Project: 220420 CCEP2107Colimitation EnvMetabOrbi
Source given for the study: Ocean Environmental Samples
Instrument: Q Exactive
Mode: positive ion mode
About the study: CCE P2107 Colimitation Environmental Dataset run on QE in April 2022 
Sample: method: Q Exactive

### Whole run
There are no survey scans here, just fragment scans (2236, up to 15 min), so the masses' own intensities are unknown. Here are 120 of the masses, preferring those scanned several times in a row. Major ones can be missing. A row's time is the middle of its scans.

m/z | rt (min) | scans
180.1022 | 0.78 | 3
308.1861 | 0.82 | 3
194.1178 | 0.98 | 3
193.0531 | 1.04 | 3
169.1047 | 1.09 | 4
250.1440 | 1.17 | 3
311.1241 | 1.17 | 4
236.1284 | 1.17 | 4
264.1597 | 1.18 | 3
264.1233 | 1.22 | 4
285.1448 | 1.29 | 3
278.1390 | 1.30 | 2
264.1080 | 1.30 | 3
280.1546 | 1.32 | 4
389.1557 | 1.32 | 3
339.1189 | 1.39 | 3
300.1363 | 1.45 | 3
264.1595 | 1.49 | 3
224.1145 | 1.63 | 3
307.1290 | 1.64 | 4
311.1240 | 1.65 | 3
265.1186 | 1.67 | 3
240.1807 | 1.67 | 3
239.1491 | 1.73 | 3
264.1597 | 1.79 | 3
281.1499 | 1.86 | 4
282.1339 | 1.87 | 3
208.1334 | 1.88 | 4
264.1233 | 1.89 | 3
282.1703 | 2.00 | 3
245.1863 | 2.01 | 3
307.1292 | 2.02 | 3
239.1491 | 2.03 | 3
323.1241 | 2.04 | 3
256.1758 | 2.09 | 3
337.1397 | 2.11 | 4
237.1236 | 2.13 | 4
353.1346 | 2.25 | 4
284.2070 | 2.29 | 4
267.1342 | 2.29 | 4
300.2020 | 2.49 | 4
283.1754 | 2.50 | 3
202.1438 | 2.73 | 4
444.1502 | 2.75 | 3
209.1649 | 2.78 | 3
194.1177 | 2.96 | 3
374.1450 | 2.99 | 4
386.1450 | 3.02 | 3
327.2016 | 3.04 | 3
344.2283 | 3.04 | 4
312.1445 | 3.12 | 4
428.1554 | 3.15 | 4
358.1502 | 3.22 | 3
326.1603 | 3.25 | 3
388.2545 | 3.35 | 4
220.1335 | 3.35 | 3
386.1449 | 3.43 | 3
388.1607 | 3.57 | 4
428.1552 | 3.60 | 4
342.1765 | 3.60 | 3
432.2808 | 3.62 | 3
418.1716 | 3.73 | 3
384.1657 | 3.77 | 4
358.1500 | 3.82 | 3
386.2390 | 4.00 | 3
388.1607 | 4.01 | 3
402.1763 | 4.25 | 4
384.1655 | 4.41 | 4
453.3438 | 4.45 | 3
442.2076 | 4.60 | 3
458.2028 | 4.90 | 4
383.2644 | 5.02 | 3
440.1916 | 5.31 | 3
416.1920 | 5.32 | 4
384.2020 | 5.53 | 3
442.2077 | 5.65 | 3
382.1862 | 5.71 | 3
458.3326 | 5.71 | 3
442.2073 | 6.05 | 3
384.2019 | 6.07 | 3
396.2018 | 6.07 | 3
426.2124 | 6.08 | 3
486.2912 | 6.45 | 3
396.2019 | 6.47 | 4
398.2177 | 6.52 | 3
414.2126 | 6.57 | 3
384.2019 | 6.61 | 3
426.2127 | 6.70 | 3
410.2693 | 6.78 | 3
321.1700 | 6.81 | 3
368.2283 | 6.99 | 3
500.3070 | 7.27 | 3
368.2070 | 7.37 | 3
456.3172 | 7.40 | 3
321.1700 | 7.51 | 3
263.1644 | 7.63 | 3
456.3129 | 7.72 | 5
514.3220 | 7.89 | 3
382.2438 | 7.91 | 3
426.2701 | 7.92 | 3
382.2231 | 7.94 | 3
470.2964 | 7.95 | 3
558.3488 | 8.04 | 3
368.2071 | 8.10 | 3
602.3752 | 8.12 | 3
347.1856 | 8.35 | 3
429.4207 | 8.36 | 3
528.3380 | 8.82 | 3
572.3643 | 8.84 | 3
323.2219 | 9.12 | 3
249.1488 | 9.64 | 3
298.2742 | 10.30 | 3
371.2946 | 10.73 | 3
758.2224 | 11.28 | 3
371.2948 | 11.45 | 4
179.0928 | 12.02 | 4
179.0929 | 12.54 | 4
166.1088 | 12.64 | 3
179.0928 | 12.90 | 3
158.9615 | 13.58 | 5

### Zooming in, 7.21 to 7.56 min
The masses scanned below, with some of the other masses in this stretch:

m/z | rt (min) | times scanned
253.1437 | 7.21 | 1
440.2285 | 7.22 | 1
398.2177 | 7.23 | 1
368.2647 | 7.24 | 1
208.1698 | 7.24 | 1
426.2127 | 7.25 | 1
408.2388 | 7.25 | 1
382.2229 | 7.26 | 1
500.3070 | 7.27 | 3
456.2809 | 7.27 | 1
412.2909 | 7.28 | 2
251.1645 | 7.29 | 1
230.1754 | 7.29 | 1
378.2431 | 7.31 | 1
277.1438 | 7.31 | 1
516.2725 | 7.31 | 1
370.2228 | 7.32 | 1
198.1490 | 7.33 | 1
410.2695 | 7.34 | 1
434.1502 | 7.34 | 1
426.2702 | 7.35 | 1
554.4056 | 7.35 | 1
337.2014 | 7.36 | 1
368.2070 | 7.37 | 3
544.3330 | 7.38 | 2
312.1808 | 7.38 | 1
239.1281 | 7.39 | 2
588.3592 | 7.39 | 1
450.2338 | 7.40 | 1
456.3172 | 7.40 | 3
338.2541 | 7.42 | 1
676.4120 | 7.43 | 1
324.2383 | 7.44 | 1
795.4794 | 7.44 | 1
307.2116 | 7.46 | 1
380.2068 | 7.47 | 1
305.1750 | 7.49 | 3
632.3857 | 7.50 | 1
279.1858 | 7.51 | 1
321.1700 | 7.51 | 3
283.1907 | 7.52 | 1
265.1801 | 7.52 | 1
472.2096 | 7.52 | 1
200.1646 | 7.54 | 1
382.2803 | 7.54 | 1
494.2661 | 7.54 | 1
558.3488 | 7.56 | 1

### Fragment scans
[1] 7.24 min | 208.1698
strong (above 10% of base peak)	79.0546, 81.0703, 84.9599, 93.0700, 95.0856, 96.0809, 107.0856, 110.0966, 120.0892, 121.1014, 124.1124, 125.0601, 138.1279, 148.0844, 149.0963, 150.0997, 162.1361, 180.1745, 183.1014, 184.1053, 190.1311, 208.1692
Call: Composition C13H22NO+; not identified further. This scan alone may not settle the call.
Peak formulas, by exact mass: m/z 208.1692 C13H22NO+ (precursor) | m/z 180.1745 C12H22N+ loss of CO | m/z 149.0963 C10H13O+ loss of C3H9N | m/z 138.1279 C9H16N+ loss of C4H6O | m/z 124.1124 C8H14N+ loss of C5H8O | m/z 121.1014 C9H13+ loss of C4H9NO | m/z 110.0966 C7H12N+ loss of C6H10O | m/z 107.0856 C8H11+ loss of C5H11NO | m/z 96.0809 C6H10N+ loss of C7H12O | m/z 95.0856 C7H11+ loss of C6H11NO | m/z 93.0700 C7H9+ loss of C6H13NO | m/z 81.0703 C6H9+ loss of C7H13NO | m/z 79.0546 C6H7+ loss of C7H15NO
Chance of each structure for C13H23NO2 [M+H-H2O]+: 12-cyanododecanoic acid, N#CCCCCCCCCCCCC(=O)O, p=20% | other, p=80%

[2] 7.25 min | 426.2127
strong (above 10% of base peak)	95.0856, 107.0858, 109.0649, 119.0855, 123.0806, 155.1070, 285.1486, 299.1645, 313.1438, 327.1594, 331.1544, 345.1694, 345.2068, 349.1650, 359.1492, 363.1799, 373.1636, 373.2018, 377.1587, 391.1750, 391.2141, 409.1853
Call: Ion C21H32NO8+, likely [M+NH4]+ of C21H28O8; structure open.
Peak formulas, by exact mass: m/z 409.1853 C21H29O8+ loss of NH3 | m/z 391.1750 C21H27O7+ loss of H2O + NH3 | m/z 363.1799 C20H27O6+ loss of CH5NO2 | m/z 359.1492 C20H23O6+ | m/z 349.1650 C19H25O6+ loss of C2H7NO2 | m/z 345.1694 C20H25O5+ | m/z 331.1544 C19H23O5+ | m/z 327.1594 C20H23O4+ | m/z 313.1438 C19H21O4+ | m/z 299.1645 C19H23O3+ | m/z 285.1486 C18H21O3+ | m/z 155.1070 C9H15O2+ | m/z 123.0806 C8H11O+ | m/z 119.0855 C9H11+ | m/z 109.0649 C7H9O+ | m/z 107.0858 C8H11+ | m/z 95.0856 C7H11+

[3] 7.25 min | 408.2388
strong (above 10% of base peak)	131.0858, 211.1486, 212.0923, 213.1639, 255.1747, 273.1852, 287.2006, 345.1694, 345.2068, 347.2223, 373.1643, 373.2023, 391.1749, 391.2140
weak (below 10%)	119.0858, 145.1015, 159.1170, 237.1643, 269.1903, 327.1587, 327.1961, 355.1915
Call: Ion C22H34NO6+, likely [M+NH4]+ of C22H30O6; structure open.
Peak formulas, by exact mass: m/z 373.2023 C22H29O5+ loss of H2O + NH3 | m/z 355.1915 C22H27O4+ loss of 2 H2O + NH3 | m/z 347.2223 C21H31O4+ loss of CH3NO2 | m/z 345.2068 C21H29O4+ loss of CH5NO2 | m/z 345.1694 C20H25O5+ | m/z 327.1961 C21H27O3+ | m/z 327.1587 C20H23O4+ | m/z 287.2006 C19H27O2+ loss of C3H7NO4 | m/z 273.1852 C18H25O2+ loss of C4H9NO4 | m/z 269.1903 C19H25O+ loss of C3H9NO5 | m/z 255.1747 C18H23O+ loss of C4H11NO5 | m/z 213.1639 C16H21+ loss of C6H13NO6 | m/z 212.0923 C10H14NO4+ loss of C12H20O2 | m/z 211.1486 C16H19+ loss of C6H15NO6 | m/z 159.1170 C12H15+ | m/z 145.1015 C11H13+ | m/z 131.0858 C10H11+ | m/z 119.0858 C9H11+

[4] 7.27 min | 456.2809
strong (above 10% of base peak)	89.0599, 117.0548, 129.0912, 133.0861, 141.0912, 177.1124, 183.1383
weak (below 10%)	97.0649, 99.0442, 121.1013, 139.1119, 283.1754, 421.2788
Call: Ion C20H42NO10+, likely [M+NH4]+ of C20H38O10; structure open.
Peak formulas, by exact mass: m/z 283.1754 C12H27O7+ loss of C8H15NO3 | m/z 183.1383 C11H19O2+ | m/z 177.1124 C8H17O4+ | m/z 141.0912 C8H13O2+ | m/z 133.0861 C6H13O3+ | m/z 129.0912 C7H13O2+ | m/z 117.0548 C5H9O3+ | m/z 99.0442 C5H7O2+ | m/z 97.0649 C6H9O+ | m/z 89.0599 C4H9O2+

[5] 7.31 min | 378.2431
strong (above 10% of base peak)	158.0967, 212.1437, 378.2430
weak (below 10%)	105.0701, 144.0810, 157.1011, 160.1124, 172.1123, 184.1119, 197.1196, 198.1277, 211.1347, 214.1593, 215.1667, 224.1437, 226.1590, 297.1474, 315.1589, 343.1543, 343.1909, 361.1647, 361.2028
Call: Best ion formula, uncertain: C25H32NO2+. This scan alone may not settle the call.
Peak formulas, by exact mass: m/z 378.2430 C25H32NO2+ (precursor) | m/z 226.1590 C16H20N+ loss of C9H12O2 | m/z 224.1437 C16H18N+ loss of C9H14O2 | m/z 215.1667 C15H21N+• | m/z 214.1593 C15H20N+ loss of C10H12O2 | m/z 212.1437 C15H18N+ loss of C10H14O2 | m/z 198.1277 C14H16N+ loss of C11H16O2 | m/z 197.1196 C14H15N+• | m/z 184.1119 C13H14N+ loss of C12H18O2 | m/z 172.1123 C12H14N+ | m/z 160.1124 C11H14N+ | m/z 158.0967 C11H12N+ | m/z 157.1011 C12H13+ | m/z 144.0810 C10H10N+ | m/z 105.0701 C8H9+

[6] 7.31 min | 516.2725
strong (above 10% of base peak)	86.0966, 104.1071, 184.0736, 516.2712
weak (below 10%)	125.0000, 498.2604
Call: Tentatively the lipid LPC 17:5;O (C25H42NO8P, [M+H]+).
Peak formulas, by exact mass: m/z 516.2712 C25H43NO8P+ (precursor) | m/z 184.0736 C5H15NO4P+ | m/z 125.0000 C2H6O4P+ | m/z 104.1071 C5H14NO+ | m/z 86.0966 C5H12N+

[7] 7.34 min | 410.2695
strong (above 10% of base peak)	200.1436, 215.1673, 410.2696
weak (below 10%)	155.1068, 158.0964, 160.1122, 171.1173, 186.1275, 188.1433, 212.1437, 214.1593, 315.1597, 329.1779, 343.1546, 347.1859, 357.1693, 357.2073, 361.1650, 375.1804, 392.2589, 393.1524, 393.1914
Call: Ion C26H36NO3+, likely [M+H]+ of C26H35NO3; structure open.
Peak formulas, by exact mass: m/z 410.2696 C26H36NO3+ (precursor) | m/z 392.2589 C26H34NO2+ loss of H2O | m/z 215.1673 C15H21N+• | m/z 214.1593 C15H20N+ loss of C11H16O3 | m/z 212.1437 C15H18N+ loss of C11H18O3 | m/z 200.1436 C14H18N+ | m/z 188.1433 C13H18N+ | m/z 186.1275 C13H16N+ | m/z 160.1122 C11H14N+ | m/z 158.0964 C11H12N+ | m/z 155.1068 C9H15O2+
Chance of each structure for C26H35NO3 [M+H]+: COC(=O)C=C1CCC2C3CC=C4C=C(N5CCCC5)CCC4(C)C3C(=O)CC12C, p=15% | other, p=85%

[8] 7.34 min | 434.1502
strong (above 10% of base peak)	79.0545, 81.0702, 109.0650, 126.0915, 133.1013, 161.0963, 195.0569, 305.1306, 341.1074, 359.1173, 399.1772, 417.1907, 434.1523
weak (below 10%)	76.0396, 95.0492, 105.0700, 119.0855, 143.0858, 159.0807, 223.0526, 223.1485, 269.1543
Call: Neutral losses: C2H5NO2 to 359.1173. Low-mass fragments fit 143.0858 C11H11+, 133.1013 C10H13+, 126.0915 C7H12NO+, 119.0855 C9H11+, 109.0650 C7H9O+, 105.0700 C8H9+, 95.0492 C6H7O+, 81.0702 C6H9+, 79.0545 C6H7+, 76.0396 C2H6NO2+. No confident formula. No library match.

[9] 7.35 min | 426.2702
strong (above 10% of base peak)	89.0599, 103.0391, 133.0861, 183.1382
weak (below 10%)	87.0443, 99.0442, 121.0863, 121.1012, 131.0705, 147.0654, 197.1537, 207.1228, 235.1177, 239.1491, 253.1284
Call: Ion C19H40NO9+, likely [M+NH4]+ of C19H36O9; structure open.
Peak formulas, by exact mass: m/z 253.1284 C10H21O7+ loss of C9H19NO2 | m/z 239.1491 C10H23O6+ loss of C9H17NO3 | m/z 235.1177 C10H19O6+ loss of C9H21NO3 | m/z 207.1228 C9H19O5+ | m/z 197.1537 C12H21O2+ | m/z 183.1382 C11H19O2+ | m/z 147.0654 C6H11O4+ | m/z 133.0861 C6H13O3+ | m/z 131.0705 C6H11O3+ | m/z 103.0391 C4H7O3+ | m/z 99.0442 C5H7O2+ | m/z 89.0599 C4H9O2+ | m/z 87.0443 C4H7O2+

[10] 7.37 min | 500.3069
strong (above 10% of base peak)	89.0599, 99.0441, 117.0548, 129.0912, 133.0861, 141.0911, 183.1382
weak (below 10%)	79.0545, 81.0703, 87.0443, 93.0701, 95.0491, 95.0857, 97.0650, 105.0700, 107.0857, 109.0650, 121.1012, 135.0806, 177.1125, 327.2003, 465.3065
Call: Ion C22H46NO11+, likely [M+NH4]+ of C22H42O11; structure open. Likely class: Carboxylic acids and derivatives. This scan alone may not settle the call.
Peak formulas, by exact mass: m/z 183.1382 C11H19O2+ | m/z 177.1125 C8H17O4+ | m/z 141.0911 C8H13O2+ | m/z 133.0861 C6H13O3+ | m/z 129.0912 C7H13O2+ | m/z 121.1012 C9H13+ | m/z 117.0548 C5H9O3+ | m/z 109.0650 C7H9O+ | m/z 99.0441 C5H7O2+ | m/z 97.0650 C6H9O+ | m/z 93.0701 C7H9+ | m/z 89.0599 C4H9O2+ | m/z 87.0443 C4H7O2+ | m/z 81.0703 C6H9+

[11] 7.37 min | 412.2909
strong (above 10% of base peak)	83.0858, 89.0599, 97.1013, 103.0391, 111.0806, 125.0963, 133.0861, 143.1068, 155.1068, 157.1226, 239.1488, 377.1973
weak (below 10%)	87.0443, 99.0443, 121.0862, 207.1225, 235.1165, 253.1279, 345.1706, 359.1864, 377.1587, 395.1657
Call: Ion C19H42NO8+, likely [M+NH4]+ of C19H38O8; structure open.
Peak formulas, by exact mass: m/z 253.1279 C10H21O7+ loss of C9H21NO | m/z 239.1488 C10H23O6+ loss of C9H19NO2 | m/z 207.1225 C9H19O5+ | m/z 157.1226 C9H17O2+ | m/z 155.1068 C9H15O2+ | m/z 143.1068 C8H15O2+ | m/z 133.0861 C6H13O3+ | m/z 125.0963 C8H13O+ | m/z 121.0862 C5H13O3+ | m/z 111.0806 C7H11O+ | m/z 103.0391 C4H7O3+ | m/z 99.0443 C5H7O2+ | m/z 97.1013 C7H13+ | m/z 89.0599 C4H9O2+ | m/z 87.0443 C4H7O2+ | m/z 83.0858 C6H11+

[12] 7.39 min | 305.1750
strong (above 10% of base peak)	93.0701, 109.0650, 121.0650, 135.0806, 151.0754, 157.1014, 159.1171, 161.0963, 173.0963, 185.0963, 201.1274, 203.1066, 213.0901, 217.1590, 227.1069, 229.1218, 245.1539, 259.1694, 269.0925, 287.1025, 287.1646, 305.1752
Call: Composition C18H25O4+; not identified further.
Peak formulas, by exact mass: m/z 305.1752 C18H25O4+ (precursor) | m/z 287.1646 C18H23O3+ loss of H2O | m/z 259.1694 C17H23O2+ loss of CH2O2 | m/z 245.1539 C16H21O2+ loss of C2H4O2 | m/z 229.1218 C15H17O2+ loss of C3H8O2 | m/z 227.1069 C15H15O2+ | m/z 217.1590 C15H21O+ loss of C3H4O3 | m/z 203.1066 C13H15O2+ loss of C5H10O2 | m/z 201.1274 C14H17O+ loss of C4H8O3 | m/z 185.0963 C13H13O+ loss of C5H12O3 | m/z 173.0963 C12H13O+ loss of C6H12O3 | m/z 161.0963 C11H13O+ loss of C7H12O3 | m/z 159.1171 C12H15+ loss of C6H10O4 | m/z 157.1014 C12H13+ loss of C6H12O4 | m/z 151.0754 C9H11O2+ loss of C9H14O2 | m/z 135.0806 C9H11O+ loss of C9H14O3 | m/z 121.0650 C8H9O+ loss of C10H16O3 | m/z 109.0650 C7H9O+ loss of C11H16O3 | m/z 93.0701 C7H9+

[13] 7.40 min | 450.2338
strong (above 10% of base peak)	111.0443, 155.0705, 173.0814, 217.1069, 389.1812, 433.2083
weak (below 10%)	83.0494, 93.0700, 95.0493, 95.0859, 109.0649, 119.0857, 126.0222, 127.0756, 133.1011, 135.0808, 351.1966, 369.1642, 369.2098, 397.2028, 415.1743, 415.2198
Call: [M+NH4]+ of C20H32O10; a weak lead is 1,4,7,14,17,20-hexaoxacyclohexacosane-8,13,21,26-tetrone, O=C1CCCCC(=O)OCCOCCOC(=O)CCCCC(=O)OCCOCCO1 or something close to it.
Peak formulas, by exact mass: m/z 433.2083 C20H33O10+ loss of NH3 | m/z 389.1812 C18H29O9+ loss of C2H7NO | m/z 217.1069 C10H17O5+ | m/z 173.0814 C8H13O4+ | m/z 155.0705 C8H11O3+ | m/z 133.1011 C10H13+ | m/z 127.0756 C7H11O2+ | m/z 111.0443 C6H7O2+ | m/z 95.0493 C6H7O+ | m/z 83.0494 C5H7O+
Chance of each structure for C20H32O10 [M+NH4]+: 1,4,7,14,17,20-hexaoxacyclohexacosane-8,13,21,26-tetrone, O=C1CCCCC(=O)OCCOCCOC(=O)CCCCC(=O)OCCOCCO1, p=33% | other, p=67%

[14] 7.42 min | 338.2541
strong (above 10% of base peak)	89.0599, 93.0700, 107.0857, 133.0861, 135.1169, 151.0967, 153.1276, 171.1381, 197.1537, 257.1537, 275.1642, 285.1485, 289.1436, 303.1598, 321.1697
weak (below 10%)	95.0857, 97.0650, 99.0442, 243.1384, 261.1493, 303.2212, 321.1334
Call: Best ion formula, uncertain: C16H36NO6+.
Peak formulas, by exact mass: m/z 171.1381 C10H19O2+ | m/z 153.1276 C10H17O+ | m/z 151.0967 C6H15O4+ loss of C10H21NO2 | m/z 135.1169 C10H15+ | m/z 133.0861 C6H13O3+ | m/z 107.0857 C8H11+ | m/z 99.0442 C5H7O2+ | m/z 97.0650 C6H9O+ | m/z 95.0857 C7H11+ | m/z 93.0700 C7H9+ | m/z 89.0599 C4H9O2+

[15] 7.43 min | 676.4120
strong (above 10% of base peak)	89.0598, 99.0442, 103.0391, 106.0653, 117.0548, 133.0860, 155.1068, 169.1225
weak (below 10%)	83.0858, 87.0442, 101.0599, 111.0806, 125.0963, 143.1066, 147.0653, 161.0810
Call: Best ion formula, uncertain: C30H62NO15+.
Peak formulas, by exact mass: m/z 169.1225 C10H17O2+ | m/z 161.0810 C7H13O4+ | m/z 155.1068 C9H15O2+ | m/z 133.0860 C6H13O3+ | m/z 117.0548 C5H9O3+ | m/z 103.0391 C4H7O3+ | m/z 99.0442 C5H7O2+ | m/z 89.0598 C4H9O2+ | m/z 87.0442 C4H7O2+ | m/z 83.0858 C6H11+

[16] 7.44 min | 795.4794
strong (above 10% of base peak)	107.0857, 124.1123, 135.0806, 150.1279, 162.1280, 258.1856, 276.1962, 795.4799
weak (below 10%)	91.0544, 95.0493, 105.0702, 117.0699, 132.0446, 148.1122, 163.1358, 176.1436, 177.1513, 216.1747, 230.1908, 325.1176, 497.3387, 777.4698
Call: Low-mass fragments fit 162.1280 C11H16N+, 150.1279 C10H16N+, 148.1122 C10H14N+, 135.0806 C9H11O+, 124.1123 C8H14N+, 107.0857 C8H11+. No confident formula. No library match.

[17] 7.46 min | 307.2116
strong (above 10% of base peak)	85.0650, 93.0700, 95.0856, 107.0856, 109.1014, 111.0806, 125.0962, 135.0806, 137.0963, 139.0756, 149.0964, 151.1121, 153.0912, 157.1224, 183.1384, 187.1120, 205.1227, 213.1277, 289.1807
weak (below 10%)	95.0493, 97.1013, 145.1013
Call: Ion C15H31O6+, likely [M+H]+ of C15H30O6; structure open.
Peak formulas, by exact mass: m/z 205.1227 C13H17O2+ | m/z 157.1224 C9H17O2+ loss of C6H14O4 | m/z 153.0912 C9H13O2+ | m/z 151.1121 C10H15O+ | m/z 149.0964 C10H13O+ | m/z 145.1013 C11H13+ | m/z 139.0756 C8H11O2+ | m/z 137.0963 C9H13O+ | m/z 135.0806 C9H11O+ | m/z 125.0962 C8H13O+ | m/z 111.0806 C7H11O+ | m/z 109.1014 C8H13+ | m/z 107.0856 C8H11+ | m/z 97.1013 C7H13+ | m/z 95.0856 C7H11+ | m/z 95.0493 C6H7O+ | m/z 93.0700 C7H9+ | m/z 85.0650 C5H9O+

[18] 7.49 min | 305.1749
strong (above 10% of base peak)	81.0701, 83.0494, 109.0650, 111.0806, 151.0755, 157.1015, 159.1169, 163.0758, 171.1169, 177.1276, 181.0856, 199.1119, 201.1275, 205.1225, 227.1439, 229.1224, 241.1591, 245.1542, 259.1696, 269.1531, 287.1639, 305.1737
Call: Level 3: related to the [M+H-2H2O]+ ion of Dihydroartemisinin, CC1CCC2C(C)C(O)OC3OC4(C)CCC1C32OO4, with +C3H4O (+56.0262 Da). 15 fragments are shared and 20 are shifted. Ion formula C18H25O4+. The scaffold is a hypothesis.
Peak formulas, by exact mass: m/z 305.1737 C18H25O4+ (precursor) | m/z 287.1639 C18H23O3+ loss of H2O | m/z 269.1531 C18H21O2+ loss of 2 H2O | m/z 259.1696 C17H23O2+ loss of CH2O2 | m/z 245.1542 C16H21O2+ loss of C2H4O2 | m/z 241.1591 C17H21O+ loss of CH2O2 + H2O | m/z 229.1224 C15H17O2+ loss of C3H8O2 | m/z 227.1439 C16H19O+ loss of C2H6O3 | m/z 205.1225 C13H17O2+ loss of C5H8O2 | m/z 201.1275 C14H17O+ loss of C4H8O3 | m/z 199.1119 C14H15O+ loss of C4H10O3 | m/z 181.0856 C10H13O3+ loss of C8H12O | m/z 177.1276 C12H17O+ loss of C6H8O3 | m/z 171.1169 C13H15+ loss of C5H10O4 | m/z 157.1015 C12H13+ loss of C6H12O4 | m/z 151.0755 C9H11O2+ loss of C9H14O2 | m/z 111.0806 C7H11O+ loss of C11H14O3 | m/z 109.0650 C7H9O+ loss of C11H16O3 | m/z 83.0494 C5H7O+ | m/z 81.0701 C6H9+

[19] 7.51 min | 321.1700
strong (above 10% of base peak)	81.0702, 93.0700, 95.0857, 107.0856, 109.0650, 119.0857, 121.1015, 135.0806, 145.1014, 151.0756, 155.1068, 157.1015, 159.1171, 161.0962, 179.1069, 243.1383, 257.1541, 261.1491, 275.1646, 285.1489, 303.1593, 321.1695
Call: Ion C18H25O5+, likely [M+H]+ of C18H24O5; structure open.
Peak formulas, by exact mass: m/z 321.1695 C18H25O5+ (precursor) | m/z 303.1593 C18H23O4+ loss of H2O | m/z 285.1489 C18H21O3+ loss of 2 H2O | m/z 275.1646 C17H23O3+ loss of CH2O2 | m/z 261.1491 C16H21O3+ loss of C2H4O2 | m/z 257.1541 C17H21O2+ loss of CH2O2 + H2O | m/z 243.1383 C16H19O2+ loss of C2H6O3 | m/z 179.1069 C11H15O2+ loss of C7H10O3 | m/z 161.0962 C11H13O+ loss of C7H12O4 | m/z 159.1171 C12H15+ loss of C6H10O5 | m/z 157.1015 C12H13+ loss of C6H12O5 | m/z 155.1068 C9H15O2+ loss of C9H10O3 | m/z 151.0756 C9H11O2+ loss of C9H14O3 | m/z 145.1014 C11H13+ loss of C7H12O5 | m/z 135.0806 C9H11O+ loss of C9H14O4 | m/z 121.1015 C9H13+ | m/z 119.0857 C9H11+ | m/z 109.0650 C7H9O+ | m/z 107.0856 C8H11+ | m/z 95.0857 C7H11+ | m/z 93.0700 C7H9+ | m/z 81.0702 C6H9+

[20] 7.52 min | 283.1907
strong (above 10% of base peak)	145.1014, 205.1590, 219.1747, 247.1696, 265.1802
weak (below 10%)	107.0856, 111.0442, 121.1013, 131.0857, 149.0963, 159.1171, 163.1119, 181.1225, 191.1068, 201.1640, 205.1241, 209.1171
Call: Ion C16H27O4+, likely [M+H]+ of C16H26O4; structure open.
Peak formulas, by exact mass: m/z 265.1802 C16H25O3+ loss of H2O | m/z 247.1696 C16H23O2+ loss of 2 H2O | m/z 219.1747 C15H23O+ loss of CH2O2 + H2O | m/z 205.1590 C14H21O+ loss of C2H6O3 | m/z 201.1640 C15H21+ | m/z 149.0963 C10H13O+ loss of C6H14O3 | m/z 145.1014 C11H13+ | m/z 107.0856 C8H11+ loss of C8H16O4

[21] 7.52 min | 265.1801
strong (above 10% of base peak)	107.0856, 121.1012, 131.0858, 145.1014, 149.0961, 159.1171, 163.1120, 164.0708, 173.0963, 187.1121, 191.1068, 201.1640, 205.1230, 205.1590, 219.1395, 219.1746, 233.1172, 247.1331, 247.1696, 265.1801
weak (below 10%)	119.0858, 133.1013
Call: Elutes with scan 20, and the two masses fit one molecule, C16H26O4, as [M+H]+ there and [M+H-H2O]+ here. So this ion is probably C16H25O3+.
Peak formulas, by exact mass: m/z 265.1801 C16H25O3+ (precursor) | m/z 247.1696 C16H23O2+ loss of H2O | m/z 219.1746 C15H23O+ loss of CH2O2 | m/z 205.1590 C14H21O+ loss of C2H4O2 | m/z 205.1230 C13H17O2+ loss of C3H8O | m/z 201.1640 C15H21+ loss of CH2O2 + H2O | m/z 191.1068 C12H15O2+ loss of C4H10O | m/z 187.1121 C13H15O+ | m/z 163.1120 C11H15O+ loss of C5H10O2 | m/z 159.1171 C12H15+ loss of C4H10O3 | m/z 149.0961 C10H13O+ loss of C6H12O2 | m/z 145.1014 C11H13+ loss of C5H12O3 | m/z 133.1013 C10H13+ loss of C6H12O3 | m/z 131.0858 C10H11+ loss of C6H14O3 | m/z 121.1012 C9H13+ loss of C7H12O3 | m/z 119.0858 C9H11+ loss of C7H14O3 | m/z 107.0856 C8H11+ loss of C8H14O3

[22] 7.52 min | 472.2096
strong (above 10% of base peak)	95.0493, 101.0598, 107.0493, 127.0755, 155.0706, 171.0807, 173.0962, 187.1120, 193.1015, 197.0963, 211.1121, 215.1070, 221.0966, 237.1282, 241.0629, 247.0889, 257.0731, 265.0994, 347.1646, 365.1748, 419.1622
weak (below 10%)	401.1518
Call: Best ion formula, uncertain: C23H35ClNO7+.
Peak formulas, by exact mass: m/z 419.1622 C23H28ClO5+ loss of 2 H2O + NH3 | m/z 401.1518 C23H26ClO4+ | m/z 365.1748 C20H28ClNO3+• | m/z 347.1646 C20H26ClNO2+• | m/z 265.0994 C15H18ClO2+ | m/z 257.0731 C16H14ClO+ | m/z 247.0889 C15H16ClO+ | m/z 241.0629 C12H14ClO3+ | m/z 237.1282 C17H17O+ | m/z 221.0966 C16H13O+ | m/z 215.1070 C14H15O2+ | m/z 211.1121 C15H15O+ | m/z 197.0963 C14H13O+ | m/z 193.1015 C15H13+ | m/z 187.1120 C13H15O+ | m/z 173.0962 C12H13O+ | m/z 171.0807 C12H11O+ | m/z 155.0706 C8H11O3+ | m/z 127.0755 C7H11O2+ | m/z 107.0493 C7H7O+ | m/z 101.0598 C5H9O2+ | m/z 95.0493 C6H7O+

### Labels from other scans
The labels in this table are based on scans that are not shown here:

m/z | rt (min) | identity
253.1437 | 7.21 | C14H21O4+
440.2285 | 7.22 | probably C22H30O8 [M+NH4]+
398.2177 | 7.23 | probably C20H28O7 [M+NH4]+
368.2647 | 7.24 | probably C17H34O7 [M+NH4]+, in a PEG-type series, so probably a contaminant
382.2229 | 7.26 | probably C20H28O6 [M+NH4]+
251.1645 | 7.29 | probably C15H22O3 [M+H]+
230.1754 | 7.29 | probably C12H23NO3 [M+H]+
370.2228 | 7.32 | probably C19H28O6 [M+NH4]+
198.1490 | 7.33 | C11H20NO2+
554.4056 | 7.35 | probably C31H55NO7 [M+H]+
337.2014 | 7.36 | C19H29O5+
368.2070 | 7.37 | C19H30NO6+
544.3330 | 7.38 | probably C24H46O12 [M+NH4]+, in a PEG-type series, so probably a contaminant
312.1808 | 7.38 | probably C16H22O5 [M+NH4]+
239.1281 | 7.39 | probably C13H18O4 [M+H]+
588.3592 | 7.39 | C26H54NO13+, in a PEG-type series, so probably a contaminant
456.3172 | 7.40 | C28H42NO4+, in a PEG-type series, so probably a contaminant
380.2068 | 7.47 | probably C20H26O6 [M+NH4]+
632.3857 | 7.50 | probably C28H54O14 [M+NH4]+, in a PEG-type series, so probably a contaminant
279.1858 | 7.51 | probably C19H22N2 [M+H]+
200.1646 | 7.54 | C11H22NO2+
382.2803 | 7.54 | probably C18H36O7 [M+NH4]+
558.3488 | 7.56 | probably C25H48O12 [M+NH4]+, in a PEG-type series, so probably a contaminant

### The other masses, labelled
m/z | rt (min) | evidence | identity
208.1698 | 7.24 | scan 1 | probably C13H22NO+
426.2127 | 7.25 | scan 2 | probably C21H28O8 [M+NH4]+
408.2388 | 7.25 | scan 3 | probably C22H30O6 [M+NH4]+
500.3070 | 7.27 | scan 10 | probably C22H42O11 [M+NH4]+, in a PEG-type series, so probably a contaminant
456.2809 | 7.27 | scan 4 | probably C20H38O10 [M+NH4]+, in a PEG-type series, so probably a contaminant
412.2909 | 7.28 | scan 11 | probably C19H38O8 [M+NH4]+, in a PEG-type series, so probably a contaminant
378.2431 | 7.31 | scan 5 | tentatively C25H32NO2+
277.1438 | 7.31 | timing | probably [M+H-H2O]+ of the molecule that gives 312.1808 (C16H22O5)
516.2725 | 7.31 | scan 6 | tentatively LPC 17:5;O, C25H42NO8P [M+H]+
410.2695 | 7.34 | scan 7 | probably C26H35NO3 [M+H]+
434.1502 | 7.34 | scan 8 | not assigned
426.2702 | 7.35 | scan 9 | probably C19H36O9 [M+NH4]+, in a PEG-type series, so probably a contaminant
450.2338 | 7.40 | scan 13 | tentatively 1,4,7,14,17,20-hexaoxacyclohexacosane-8,13,21,26-tetrone or an isomer, C20H32O10 [M+NH4]+, usually a lab contaminant
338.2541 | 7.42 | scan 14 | tentatively C16H36NO6+
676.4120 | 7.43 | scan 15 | tentatively C30H62NO15+, in a PEG-type series, so probably a contaminant
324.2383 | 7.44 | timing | probably [M+NH4]+ of the molecule that gives 307.2116 (C15H30O6)
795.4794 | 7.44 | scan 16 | not assigned
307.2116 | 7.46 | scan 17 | probably C15H30O6 [M+H]+
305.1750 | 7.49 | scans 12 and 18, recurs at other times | C18H25O4+ (perhaps background, or a peak's tail)
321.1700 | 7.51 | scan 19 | probably C18H24O5 [M+H]+
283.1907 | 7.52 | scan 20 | probably C16H26O4 [M+H]+
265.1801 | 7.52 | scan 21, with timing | probably [M+H-H2O]+ of the molecule that gives 283.1907 (C16H26O4)
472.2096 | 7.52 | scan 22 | tentatively C23H35ClNO7+
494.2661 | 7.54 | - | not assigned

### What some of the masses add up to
- At 7.38 min, 2 masses probably come from one molecule, C16H22O5: 312.1808 [M+NH4]+ and 277.1438 [M+H-H2O]+.
- At 7.46 min, 2 masses probably come from one molecule, C15H30O6: 307.2116 [M+H]+ and 324.2383 [M+NH4]+.
- At 7.52 min, 2 masses probably come from one molecule, C16H26O4: 283.1907 [M+H]+ and 265.1801 [M+H-H2O]+.